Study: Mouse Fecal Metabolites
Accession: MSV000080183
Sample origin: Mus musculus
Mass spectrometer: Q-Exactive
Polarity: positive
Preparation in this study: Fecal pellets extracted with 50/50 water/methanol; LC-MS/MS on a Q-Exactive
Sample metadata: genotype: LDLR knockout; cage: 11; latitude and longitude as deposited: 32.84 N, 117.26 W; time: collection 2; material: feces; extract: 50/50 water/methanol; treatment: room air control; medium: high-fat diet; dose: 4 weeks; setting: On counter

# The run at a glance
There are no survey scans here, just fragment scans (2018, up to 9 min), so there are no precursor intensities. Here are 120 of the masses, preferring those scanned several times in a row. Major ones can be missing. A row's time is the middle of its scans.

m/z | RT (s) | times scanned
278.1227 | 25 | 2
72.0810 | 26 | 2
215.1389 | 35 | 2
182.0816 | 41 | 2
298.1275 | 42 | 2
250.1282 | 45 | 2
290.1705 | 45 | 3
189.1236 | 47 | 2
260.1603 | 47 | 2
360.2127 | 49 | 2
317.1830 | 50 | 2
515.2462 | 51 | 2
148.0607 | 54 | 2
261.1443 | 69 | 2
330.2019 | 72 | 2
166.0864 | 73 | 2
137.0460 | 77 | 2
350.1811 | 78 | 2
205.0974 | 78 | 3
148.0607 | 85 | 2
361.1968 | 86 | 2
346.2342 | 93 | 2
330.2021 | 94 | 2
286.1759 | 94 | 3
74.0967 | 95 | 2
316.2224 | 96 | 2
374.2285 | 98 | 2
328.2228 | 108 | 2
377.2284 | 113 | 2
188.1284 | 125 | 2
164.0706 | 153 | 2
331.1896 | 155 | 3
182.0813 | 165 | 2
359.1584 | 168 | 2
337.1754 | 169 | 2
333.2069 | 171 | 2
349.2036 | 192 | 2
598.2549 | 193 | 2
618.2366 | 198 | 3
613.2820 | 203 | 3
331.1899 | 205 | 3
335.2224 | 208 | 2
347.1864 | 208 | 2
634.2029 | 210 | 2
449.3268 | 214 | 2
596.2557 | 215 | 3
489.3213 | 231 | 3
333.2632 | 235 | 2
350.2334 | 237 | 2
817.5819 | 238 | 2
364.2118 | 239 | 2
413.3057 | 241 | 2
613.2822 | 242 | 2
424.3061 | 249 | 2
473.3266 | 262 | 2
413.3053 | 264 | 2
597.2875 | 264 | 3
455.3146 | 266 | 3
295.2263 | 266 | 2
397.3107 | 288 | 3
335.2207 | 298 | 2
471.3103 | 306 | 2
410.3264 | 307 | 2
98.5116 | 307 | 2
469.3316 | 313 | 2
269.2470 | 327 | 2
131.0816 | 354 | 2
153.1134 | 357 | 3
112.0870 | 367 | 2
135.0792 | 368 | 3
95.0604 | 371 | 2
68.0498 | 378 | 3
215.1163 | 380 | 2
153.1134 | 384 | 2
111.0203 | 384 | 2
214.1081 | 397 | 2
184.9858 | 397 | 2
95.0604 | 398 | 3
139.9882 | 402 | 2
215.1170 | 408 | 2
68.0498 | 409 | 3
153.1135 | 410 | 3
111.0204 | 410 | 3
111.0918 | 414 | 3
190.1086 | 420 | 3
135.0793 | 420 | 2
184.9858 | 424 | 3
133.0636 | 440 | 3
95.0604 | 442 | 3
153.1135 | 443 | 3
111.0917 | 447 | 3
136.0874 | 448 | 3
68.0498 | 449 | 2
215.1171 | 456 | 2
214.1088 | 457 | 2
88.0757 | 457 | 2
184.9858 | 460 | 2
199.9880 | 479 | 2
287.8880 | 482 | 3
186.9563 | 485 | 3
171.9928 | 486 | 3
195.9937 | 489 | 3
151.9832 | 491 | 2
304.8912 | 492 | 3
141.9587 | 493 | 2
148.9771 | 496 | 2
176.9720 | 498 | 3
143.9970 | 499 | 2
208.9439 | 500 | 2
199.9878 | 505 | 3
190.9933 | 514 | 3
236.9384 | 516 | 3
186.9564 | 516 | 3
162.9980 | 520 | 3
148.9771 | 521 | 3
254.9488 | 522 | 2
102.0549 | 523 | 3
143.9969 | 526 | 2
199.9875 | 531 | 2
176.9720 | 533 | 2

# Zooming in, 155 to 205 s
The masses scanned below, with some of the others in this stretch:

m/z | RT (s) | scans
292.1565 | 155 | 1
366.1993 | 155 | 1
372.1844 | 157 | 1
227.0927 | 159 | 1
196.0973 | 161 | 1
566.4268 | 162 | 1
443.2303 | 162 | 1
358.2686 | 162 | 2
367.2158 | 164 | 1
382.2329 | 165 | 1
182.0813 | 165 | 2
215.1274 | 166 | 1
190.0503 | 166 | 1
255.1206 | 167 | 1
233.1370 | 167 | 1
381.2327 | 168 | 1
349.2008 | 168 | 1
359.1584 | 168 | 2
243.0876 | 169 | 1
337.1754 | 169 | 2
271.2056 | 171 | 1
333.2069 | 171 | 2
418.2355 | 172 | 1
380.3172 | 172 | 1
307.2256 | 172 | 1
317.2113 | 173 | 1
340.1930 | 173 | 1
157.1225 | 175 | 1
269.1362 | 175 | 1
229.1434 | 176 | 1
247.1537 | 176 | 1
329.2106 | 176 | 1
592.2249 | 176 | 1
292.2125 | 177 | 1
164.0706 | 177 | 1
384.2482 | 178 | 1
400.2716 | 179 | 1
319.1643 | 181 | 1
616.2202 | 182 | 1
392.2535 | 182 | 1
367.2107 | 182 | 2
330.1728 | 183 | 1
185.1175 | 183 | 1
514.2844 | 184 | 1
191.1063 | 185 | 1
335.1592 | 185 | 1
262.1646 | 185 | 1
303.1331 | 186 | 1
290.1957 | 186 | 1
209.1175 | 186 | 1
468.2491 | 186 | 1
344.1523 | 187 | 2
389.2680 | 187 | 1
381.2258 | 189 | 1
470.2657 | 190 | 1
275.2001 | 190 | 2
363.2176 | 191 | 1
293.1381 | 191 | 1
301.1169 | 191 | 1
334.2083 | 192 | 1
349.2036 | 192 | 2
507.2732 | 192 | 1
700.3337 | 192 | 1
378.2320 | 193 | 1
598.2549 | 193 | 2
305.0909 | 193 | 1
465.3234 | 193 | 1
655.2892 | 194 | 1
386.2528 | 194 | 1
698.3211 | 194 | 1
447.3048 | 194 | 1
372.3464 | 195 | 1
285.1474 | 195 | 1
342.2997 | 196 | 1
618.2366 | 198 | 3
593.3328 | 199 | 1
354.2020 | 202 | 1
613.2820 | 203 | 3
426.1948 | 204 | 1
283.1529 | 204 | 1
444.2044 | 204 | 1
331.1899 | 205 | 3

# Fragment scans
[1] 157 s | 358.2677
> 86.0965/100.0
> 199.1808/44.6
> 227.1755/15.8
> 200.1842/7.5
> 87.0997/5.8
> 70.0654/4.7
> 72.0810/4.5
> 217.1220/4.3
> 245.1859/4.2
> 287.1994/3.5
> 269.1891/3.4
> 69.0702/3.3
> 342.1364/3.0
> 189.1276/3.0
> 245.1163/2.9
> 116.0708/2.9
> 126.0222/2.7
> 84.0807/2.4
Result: Peaks explained: 227.1755 C12H23N2O2+, 199.1808 C11H23N2O+, 86.0965 C5H12N+. Ion C18H36N3O4+, likely [M+H]+ of C18H35N3O4; structure open.
Structure candidates for C18H35N3O4 [M+H]+, most likely first:
- Leu-leu-leu, CC(C)CC(N)C(=O)NC(CC(C)C)C(=O)NC(CC(C)C)C(=O)O: 0.15
- Ile-Ile-Ile, CCC(C)C(N)C(=O)NC(C(=O)NC(C(=O)O)C(C)CC)C(C)CC: 0.04
- not listed: 0.81

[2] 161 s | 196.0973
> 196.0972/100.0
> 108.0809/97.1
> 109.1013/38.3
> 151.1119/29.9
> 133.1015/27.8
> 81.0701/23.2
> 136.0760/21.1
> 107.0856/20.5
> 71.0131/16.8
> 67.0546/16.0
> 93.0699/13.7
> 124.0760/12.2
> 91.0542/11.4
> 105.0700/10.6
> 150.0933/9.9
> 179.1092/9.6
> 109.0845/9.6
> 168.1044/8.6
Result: Fragments: 136.0760 C8H10NO+, 109.1013 C8H13+, 108.0809 C7H10N+, 107.0856 C8H11+, 81.0701 C6H9+, 71.0131 C3H3O2+. Ion formula C10H14NO3+; adduct and structure open.

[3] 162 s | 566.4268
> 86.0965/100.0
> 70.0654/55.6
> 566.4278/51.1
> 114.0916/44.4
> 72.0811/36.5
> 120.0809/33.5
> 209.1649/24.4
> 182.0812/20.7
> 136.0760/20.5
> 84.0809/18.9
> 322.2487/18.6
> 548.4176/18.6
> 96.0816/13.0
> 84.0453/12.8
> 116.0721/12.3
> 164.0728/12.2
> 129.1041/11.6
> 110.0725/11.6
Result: Precursor loses H2O to 548.4176. Small ions: 120.0809 C8H10N+, 86.0965 C5H12N+, 84.0809 C5H10N+, 72.0811 C4H10N+, 70.0654 C4H8N+. Possible markers: 120.0809 (phenylalanine immonium), 86.0965 (leucine or isoleucine immonium), 84.0809 (lysine or pipecolate immonium).

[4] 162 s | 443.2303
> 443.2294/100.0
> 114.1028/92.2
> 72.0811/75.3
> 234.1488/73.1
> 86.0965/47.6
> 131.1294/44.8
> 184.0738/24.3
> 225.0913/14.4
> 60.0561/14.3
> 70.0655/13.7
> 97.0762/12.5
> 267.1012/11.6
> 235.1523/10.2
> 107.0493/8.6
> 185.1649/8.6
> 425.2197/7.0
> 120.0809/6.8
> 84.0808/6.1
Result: Ion C23H31N4O5+, likely [M+H]+ of C23H30N4O5; structure open.

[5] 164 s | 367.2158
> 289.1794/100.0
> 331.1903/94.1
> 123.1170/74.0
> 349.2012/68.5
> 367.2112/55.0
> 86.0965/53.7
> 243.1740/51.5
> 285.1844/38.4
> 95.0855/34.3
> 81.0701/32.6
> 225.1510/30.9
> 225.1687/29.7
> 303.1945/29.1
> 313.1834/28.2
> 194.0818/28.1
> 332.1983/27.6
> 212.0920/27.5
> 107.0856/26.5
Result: Precursor loses 3 H2O to 313.1834. Small ions: 123.1170 C9H15+, 107.0856 C8H11+, 95.0855 C7H11+, 86.0965 C5H12N+, 81.0701 C6H9+. Possible markers: 86.0965 (leucine or isoleucine immonium).

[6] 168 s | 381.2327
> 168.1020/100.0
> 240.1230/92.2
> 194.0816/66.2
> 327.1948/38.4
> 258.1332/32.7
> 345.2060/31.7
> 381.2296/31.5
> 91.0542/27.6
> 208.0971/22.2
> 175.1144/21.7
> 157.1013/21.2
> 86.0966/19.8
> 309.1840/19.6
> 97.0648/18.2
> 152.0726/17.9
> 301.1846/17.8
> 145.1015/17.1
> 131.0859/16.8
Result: Small ions: 157.1013 C12H13+, 145.1015 C11H13+, 131.0859 C10H11+, 91.0542 C7H7+, 86.0966 C5H12N+. Possible markers: 91.0542 (benzyl or tropylium), 86.0966 (leucine or isoleucine immonium).

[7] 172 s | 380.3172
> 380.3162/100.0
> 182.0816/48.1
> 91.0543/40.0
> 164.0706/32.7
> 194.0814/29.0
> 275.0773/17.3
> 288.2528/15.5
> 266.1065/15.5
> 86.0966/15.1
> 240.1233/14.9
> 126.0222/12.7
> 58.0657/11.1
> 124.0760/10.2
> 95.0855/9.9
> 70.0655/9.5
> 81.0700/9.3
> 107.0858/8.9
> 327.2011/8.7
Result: Small ions: 95.0855 C7H11+, 91.0543 C7H7+, 86.0966 C5H12N+, 70.0655 C4H8N+, 58.0657 C3H8N+. Possible markers: 91.0543 (benzyl or tropylium), 86.0966 (leucine or isoleucine immonium), 70.0655 (proline immonium). Candidate ion formulas, none certain: C23H42NO3+, score 0.27.

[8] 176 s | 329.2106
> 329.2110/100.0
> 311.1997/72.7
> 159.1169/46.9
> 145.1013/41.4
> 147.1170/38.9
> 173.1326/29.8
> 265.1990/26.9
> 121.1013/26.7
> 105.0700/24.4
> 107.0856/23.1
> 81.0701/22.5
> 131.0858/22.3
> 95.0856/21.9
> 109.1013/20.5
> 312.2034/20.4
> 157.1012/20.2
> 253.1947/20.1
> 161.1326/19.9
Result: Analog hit: Gitoxigenin | CC12CCC(O)CC1CCC1C2CCC2(C)C(C3=CC(=O)OC3)C(O)CC12O | [M+H-H2O]+ | delta -44.0262 | -C2H4O. That gives C21H29O3+. The scaffold is a hypothesis.

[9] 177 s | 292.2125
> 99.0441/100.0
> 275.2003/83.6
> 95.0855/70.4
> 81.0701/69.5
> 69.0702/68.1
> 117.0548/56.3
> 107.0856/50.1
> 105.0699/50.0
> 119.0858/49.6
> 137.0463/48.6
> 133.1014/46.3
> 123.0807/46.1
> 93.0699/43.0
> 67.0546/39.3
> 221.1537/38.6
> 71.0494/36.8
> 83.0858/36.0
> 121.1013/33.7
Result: Ion formula C14H30NO5+; adduct and structure open. Another ion of the same compound would help confirm this.

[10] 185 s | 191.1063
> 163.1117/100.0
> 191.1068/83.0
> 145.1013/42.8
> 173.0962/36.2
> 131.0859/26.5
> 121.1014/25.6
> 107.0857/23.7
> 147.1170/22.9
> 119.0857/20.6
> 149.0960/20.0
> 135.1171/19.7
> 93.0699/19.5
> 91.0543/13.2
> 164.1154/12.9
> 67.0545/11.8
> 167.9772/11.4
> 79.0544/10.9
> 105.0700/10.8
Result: Ion formula C12H15O2+; adduct and structure open.

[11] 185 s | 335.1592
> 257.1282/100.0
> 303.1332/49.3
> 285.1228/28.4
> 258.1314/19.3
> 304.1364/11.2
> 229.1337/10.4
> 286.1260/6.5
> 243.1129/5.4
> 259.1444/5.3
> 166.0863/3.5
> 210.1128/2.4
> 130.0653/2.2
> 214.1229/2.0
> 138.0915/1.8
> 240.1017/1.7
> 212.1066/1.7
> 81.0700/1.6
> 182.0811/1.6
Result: Ion C17H23N2O5+, likely [M+H]+ of C17H22N2O5; structure open.

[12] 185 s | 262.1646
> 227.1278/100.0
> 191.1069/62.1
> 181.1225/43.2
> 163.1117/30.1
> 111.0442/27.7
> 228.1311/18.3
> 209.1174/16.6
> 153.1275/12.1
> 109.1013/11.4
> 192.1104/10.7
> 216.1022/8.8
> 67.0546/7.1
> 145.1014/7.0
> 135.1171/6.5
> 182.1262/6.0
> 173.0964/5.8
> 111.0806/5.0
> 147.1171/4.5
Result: Fragments: 227.1278 C12H19O4+, 191.1069 C12H15O2+, 181.1225 C11H17O2+, 163.1117 C11H15O+. Ion C12H24NO5+, likely [M+NH4]+ of C12H20O5; structure open.

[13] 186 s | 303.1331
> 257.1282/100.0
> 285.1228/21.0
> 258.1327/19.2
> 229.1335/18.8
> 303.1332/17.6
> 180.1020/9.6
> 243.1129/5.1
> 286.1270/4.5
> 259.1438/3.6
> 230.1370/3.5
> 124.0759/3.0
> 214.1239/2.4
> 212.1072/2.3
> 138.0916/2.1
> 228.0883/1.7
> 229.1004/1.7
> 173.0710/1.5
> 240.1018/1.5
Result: Ion formula C16H19N2O4+; adduct and structure open.

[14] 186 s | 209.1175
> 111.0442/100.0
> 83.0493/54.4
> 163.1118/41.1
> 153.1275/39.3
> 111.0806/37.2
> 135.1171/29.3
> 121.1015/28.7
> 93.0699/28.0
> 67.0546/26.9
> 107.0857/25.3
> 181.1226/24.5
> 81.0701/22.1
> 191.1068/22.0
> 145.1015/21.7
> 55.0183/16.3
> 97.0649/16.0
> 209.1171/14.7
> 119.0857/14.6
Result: Appears at about the same time as scan 12, and the two masses fit one molecule, C12H20O5, as [M+NH4]+ there and [M+H-2H2O]+ here. So this ion is probably C12H17O3+.

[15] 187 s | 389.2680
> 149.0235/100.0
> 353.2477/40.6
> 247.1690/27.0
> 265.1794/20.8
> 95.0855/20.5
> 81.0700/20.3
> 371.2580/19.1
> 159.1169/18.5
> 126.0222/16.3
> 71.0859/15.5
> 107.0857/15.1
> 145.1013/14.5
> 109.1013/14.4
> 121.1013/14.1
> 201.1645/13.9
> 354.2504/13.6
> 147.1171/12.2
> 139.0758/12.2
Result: Ion formula C24H37O4+; adduct and structure open.

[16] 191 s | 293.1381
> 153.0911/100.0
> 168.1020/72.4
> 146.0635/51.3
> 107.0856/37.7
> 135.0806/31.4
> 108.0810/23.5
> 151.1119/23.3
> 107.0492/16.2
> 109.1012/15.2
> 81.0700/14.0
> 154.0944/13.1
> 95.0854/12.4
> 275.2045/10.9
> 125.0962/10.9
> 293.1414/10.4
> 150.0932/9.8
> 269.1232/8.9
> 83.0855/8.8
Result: Tentative composition C16H21O5+.

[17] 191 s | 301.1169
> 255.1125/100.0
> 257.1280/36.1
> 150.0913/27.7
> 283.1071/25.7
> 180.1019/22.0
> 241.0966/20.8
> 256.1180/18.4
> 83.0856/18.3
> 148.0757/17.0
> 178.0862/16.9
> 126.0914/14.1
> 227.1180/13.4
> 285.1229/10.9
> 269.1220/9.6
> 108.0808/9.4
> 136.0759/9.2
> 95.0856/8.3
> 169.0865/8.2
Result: Precursor loses H2O to 283.1071, CO2 to 257.1280, CH2O2 to 255.1125, C2H4O2 to 241.0966. Tentative composition C16H17N2O4+.

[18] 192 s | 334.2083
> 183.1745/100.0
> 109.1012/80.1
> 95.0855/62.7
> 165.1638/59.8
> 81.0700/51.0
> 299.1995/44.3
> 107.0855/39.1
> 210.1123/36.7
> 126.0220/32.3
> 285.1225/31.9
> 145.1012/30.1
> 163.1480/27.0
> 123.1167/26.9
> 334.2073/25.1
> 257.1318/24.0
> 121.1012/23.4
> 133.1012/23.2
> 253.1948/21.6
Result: Tentative composition C20H29O4+. The selected precursor is its M+1 isotope peak.

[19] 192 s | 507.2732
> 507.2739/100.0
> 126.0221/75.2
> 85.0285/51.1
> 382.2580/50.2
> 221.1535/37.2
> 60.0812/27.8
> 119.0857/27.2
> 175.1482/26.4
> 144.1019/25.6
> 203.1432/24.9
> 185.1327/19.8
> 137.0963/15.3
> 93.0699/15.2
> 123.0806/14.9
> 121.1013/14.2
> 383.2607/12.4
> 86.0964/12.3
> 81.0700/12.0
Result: Ion C23H43N2O8S+, likely [M+H]+ of C23H42N2O8S; structure open.
Structure candidates for C23H42N2O8S [M+H]+, most likely first:
- C[N+](C)(C)CC(CC(=O)[O-])OC(=O)CCCCCCCC=CCCCC(=O)NCCS(=O)(=O)O (in silico): 0.11
- not listed: 0.89

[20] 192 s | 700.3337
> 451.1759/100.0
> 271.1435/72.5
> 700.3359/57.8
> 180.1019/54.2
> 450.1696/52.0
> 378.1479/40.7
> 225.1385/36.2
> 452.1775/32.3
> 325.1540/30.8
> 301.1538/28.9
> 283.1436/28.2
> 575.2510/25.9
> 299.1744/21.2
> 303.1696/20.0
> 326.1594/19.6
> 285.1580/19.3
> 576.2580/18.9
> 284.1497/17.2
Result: Unknown.

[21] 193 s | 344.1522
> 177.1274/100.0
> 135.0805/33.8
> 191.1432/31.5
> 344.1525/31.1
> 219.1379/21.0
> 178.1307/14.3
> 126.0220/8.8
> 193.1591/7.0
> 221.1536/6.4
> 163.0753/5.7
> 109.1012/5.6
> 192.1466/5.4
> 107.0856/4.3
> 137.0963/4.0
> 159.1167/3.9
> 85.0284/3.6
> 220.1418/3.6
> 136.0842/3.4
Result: Tentative composition C16H26NO5S+.

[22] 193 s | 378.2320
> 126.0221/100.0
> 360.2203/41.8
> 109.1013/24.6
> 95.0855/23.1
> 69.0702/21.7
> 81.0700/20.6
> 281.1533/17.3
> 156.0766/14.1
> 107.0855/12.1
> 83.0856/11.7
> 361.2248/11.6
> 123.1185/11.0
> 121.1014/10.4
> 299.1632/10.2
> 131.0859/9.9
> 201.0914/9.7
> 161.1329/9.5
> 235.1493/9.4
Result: Precursor loses H2O to 360.2203. Tentatively the lipid FA 16:1;O amide of taurine (C18H35NO5S, [M+H]+).

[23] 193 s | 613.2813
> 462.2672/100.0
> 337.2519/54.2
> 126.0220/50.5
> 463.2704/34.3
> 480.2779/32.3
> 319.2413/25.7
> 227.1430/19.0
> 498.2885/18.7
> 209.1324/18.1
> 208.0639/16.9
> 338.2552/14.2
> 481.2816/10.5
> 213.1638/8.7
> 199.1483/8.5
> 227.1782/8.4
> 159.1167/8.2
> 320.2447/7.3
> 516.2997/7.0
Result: Fragment formulas: 462.2672 C22H40NO9+, 126.0220 C2H8NO3S+. [M+NH4]+ of C26H45NO10S2; a weak lead is 3-Sulfocholyltaurine, CC(CCC(=O)NCCS(=O)(=O)O)C1CCC2C3C(O)CC4CC(OS(=O)(=O)O)CCC4(C)C3CC(O)C12C or something close to it. Class: Steroids and steroid derivatives.
Structure candidates for C26H45NO10S2 [M+NH4]+, most likely first:
- 3-Sulfocholyltaurine, CC(CCC(=O)NCCS(=O)(=O)O)C1CCC2C3C(O)CC4CC(OS(=O)(=O)O)CCC4(C)C3CC(O)C12C: 0.28
- CC(CCC(=O)NCCS(=O)(=O)O)C1CCC2C3C(OS(=O)(=O)O)CC4CC(O)CCC4(C)C3CC(O)C12C: 0.14
- CC(CCC(=O)NCCS(=O)(=O)O)C1CCC2C3C(O)CC4CC(O)CCC4(C)C3CC(OS(=O)(=O)O)C12C (in silico): 0.03
- not listed: 0.55

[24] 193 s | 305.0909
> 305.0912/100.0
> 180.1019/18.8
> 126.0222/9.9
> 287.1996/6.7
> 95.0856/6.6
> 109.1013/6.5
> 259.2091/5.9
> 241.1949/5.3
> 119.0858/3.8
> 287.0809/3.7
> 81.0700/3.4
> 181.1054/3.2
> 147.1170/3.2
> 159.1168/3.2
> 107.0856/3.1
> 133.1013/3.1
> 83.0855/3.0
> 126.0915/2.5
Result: Precursor loses H2O to 287.0809. Small ions: 119.0858 C9H11+, 109.1013 C8H13+, 107.0856 C8H11+, 95.0856 C7H11+, 81.0700 C6H9+.

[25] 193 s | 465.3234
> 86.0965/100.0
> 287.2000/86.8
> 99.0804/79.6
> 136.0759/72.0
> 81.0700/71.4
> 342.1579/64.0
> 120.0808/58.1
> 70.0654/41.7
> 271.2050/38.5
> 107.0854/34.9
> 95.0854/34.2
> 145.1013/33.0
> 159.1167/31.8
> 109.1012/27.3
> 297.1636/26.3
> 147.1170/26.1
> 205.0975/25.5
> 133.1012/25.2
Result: Small ions: 120.0808 C8H10N+, 107.0854 C8H11+, 86.0965 C5H12N+, 81.0700 C6H9+, 70.0654 C4H8N+. Possible markers: 120.0808 (phenylalanine immonium), 86.0965 (leucine or isoleucine immonium), 70.0654 (proline immonium).

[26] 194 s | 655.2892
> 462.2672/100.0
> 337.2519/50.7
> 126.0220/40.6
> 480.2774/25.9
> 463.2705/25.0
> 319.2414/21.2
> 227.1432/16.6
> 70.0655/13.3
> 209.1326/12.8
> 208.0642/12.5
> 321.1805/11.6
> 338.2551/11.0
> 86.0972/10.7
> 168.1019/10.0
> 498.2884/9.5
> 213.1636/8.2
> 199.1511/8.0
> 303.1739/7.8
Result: Ion C28H51N2O11S2+, likely [M+NH4]+ of C28H47NO11S2; structure open.

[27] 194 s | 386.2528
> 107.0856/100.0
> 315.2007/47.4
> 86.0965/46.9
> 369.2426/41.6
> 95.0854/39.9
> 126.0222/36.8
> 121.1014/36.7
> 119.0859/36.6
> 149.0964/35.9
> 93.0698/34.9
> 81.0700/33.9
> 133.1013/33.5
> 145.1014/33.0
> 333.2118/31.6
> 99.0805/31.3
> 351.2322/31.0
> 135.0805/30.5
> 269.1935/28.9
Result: Tentative composition C20H36NO6+.

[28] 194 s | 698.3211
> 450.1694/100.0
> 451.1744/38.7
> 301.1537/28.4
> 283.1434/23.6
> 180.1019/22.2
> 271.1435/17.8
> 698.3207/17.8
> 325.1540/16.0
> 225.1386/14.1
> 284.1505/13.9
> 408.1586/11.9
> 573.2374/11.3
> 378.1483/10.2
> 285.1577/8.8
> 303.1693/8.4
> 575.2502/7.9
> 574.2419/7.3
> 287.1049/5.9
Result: Peaks explained: 574.2419 C33H36NO8+, 573.2374 C28H37N4O7S+, 180.1019 C10H14NO2+. Ion C35H48N5O8S+, likely [M+H]+ of C35H47N5O8S; structure open. Class: Tetrapyrroles and derivatives.

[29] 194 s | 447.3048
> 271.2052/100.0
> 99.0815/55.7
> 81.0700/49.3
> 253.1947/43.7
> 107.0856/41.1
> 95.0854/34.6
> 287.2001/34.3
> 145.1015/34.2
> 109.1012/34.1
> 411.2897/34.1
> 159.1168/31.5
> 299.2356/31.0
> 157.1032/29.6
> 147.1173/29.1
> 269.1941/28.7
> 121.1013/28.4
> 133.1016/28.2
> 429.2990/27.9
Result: Small ions: 145.1015 C11H13+, 107.0856 C8H11+, 99.0815 C6H11O+, 95.0854 C7H11+, 81.0700 C6H9+.

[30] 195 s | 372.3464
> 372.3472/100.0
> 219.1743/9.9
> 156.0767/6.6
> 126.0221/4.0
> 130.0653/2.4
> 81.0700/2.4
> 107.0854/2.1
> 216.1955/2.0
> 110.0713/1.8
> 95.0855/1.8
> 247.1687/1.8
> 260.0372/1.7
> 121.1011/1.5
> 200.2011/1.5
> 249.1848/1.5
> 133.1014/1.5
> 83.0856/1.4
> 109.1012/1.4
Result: Tentative composition C22H46NO3+. A better scan would help confirm this.

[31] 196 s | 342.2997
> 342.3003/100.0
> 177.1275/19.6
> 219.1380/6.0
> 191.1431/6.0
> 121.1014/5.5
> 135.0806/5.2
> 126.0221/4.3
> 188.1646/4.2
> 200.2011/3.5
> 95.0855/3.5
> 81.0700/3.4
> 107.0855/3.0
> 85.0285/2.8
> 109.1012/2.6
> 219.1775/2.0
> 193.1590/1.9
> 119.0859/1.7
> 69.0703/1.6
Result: Fragment formulas: 188.1646 C10H22NO2+, 177.1275 C12H17O+, 135.0806 C9H11O+. Tentative composition C20H40NO3+.

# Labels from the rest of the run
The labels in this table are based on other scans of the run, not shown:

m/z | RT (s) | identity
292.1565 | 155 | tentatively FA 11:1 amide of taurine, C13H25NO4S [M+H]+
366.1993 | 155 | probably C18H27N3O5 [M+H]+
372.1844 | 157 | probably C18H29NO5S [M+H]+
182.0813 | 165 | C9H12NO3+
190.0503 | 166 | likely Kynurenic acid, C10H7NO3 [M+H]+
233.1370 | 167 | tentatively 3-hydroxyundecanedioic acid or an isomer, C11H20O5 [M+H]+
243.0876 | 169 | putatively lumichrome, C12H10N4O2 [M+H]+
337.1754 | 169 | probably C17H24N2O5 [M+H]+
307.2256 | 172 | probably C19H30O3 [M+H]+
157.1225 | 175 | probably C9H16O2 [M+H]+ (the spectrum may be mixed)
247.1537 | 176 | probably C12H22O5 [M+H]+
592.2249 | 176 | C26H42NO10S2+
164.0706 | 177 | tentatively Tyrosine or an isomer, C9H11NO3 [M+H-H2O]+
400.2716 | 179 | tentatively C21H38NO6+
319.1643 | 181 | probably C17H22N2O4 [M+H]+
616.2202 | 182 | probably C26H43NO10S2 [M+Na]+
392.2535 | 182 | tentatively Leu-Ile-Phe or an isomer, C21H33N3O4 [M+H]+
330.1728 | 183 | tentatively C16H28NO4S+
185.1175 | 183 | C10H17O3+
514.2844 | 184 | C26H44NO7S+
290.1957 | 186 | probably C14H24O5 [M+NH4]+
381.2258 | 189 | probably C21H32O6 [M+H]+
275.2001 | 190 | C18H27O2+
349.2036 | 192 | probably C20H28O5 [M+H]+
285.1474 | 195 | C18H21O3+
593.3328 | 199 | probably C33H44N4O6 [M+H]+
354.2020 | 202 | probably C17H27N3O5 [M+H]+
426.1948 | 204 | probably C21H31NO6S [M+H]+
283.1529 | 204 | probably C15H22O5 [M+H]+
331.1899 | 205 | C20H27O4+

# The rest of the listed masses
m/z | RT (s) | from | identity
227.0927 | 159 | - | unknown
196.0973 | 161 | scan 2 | C10H14NO3+
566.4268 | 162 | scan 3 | unknown
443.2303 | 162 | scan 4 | probably C23H30N4O5 [M+H]+
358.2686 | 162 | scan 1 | probably C18H35N3O4 [M+H]+
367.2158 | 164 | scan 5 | unknown
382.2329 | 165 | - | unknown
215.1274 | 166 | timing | probably [M+H-H2O]+ of the molecule that gives 233.1370 (tentatively 3-hydroxyundecanedioic acid or an isomer)
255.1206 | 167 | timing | probably [M+Na]+ of the molecule that gives 233.1370 (tentatively 3-hydroxyundecanedioic acid or an isomer)
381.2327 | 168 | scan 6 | unknown
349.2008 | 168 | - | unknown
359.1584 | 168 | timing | probably [M+Na]+ of the molecule that gives 337.1754 (C17H24N2O5)
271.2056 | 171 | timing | probably [M+H-2H2O]+ of the molecule that gives 307.2256 (C19H30O3)
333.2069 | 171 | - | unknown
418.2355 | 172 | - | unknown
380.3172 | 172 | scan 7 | unknown
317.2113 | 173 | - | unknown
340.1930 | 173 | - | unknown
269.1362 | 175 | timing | probably [M+Na]+ of the molecule that gives 247.1537 (C12H22O5)
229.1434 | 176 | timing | probably [M+H-H2O]+ of the molecule that gives 247.1537 (C12H22O5)
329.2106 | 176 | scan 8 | C21H29O3+
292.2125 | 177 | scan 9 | probably C14H30NO5+
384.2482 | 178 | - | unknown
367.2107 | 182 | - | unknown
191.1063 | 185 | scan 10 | C12H15O2+
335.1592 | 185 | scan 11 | probably C17H22N2O5 [M+H]+
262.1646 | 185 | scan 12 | probably C12H20O5 [M+NH4]+
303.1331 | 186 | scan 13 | C16H19N2O4+
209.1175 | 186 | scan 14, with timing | probably [M+H-2H2O]+ of the molecule that gives 262.1646 (C12H20O5)
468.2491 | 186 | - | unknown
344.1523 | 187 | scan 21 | tentatively C16H26NO5S+
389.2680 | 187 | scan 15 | C24H37O4+
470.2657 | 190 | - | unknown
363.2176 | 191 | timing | probably [M+H-H2O]+ of the molecule that gives 381.2258 (C21H32O6)
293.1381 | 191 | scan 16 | tentatively C16H21O5+
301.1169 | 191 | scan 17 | tentatively C16H17N2O4+
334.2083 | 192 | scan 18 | perhaps an isotope peak of C20H29O4+
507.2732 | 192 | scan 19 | probably C23H42N2O8S [M+H]+
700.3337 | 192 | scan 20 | unknown
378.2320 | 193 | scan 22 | tentatively FA 16:1;O amide of taurine, C18H35NO5S [M+H]+
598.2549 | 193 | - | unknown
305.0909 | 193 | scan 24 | unknown
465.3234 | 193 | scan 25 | unknown
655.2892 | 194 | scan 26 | probably C28H47NO11S2 [M+NH4]+
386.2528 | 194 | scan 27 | tentatively C20H36NO6+
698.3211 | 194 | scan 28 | probably C35H47N5O8S [M+H]+
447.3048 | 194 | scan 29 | unknown
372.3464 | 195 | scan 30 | tentatively C22H46NO3+
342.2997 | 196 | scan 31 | tentatively C20H40NO3+
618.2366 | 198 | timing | probably [M+Na]+ of the molecule that gives 613.2820 (tentatively 3-Sulfocholyltaurine or an isomer)
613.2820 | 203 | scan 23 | tentatively 3-Sulfocholyltaurine or an isomer, C26H45NO10S2 [M+NH4]+
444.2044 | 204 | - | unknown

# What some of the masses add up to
- At 167 s, 3 masses probably come from one molecule, tentatively 3-hydroxyundecanedioic acid or an isomer (C11H20O5): 233.1370 [M+H]+, 255.1206 [M+Na]+ and 215.1274 [M+H-H2O]+.
- At 169 s, 2 masses probably come from one molecule, C17H24N2O5: 337.1754 [M+H]+ and 359.1584 [M+Na]+.
- At 172 s, 2 masses probably come from one molecule, C19H30O3: 307.2256 [M+H]+ and 271.2056 [M+H-2H2O]+.
- At 176 s, 3 masses probably come from one molecule, C12H22O5: 247.1537 [M+H]+, 269.1362 [M+Na]+ and 229.1434 [M+H-H2O]+.
- At 185 s, 2 masses probably come from one molecule, C12H20O5: 262.1646 [M+NH4]+ and 209.1175 [M+H-2H2O]+.
- At 189 s, 2 masses probably come from one molecule, C21H32O6: 381.2258 [M+H]+ and 363.2176 [M+H-H2O]+.
- At 203 s, 2 masses probably come from one molecule, tentatively 3-Sulfocholyltaurine or an isomer (C26H45NO10S2): 613.2820 [M+NH4]+ and 618.2366 [M+Na]+.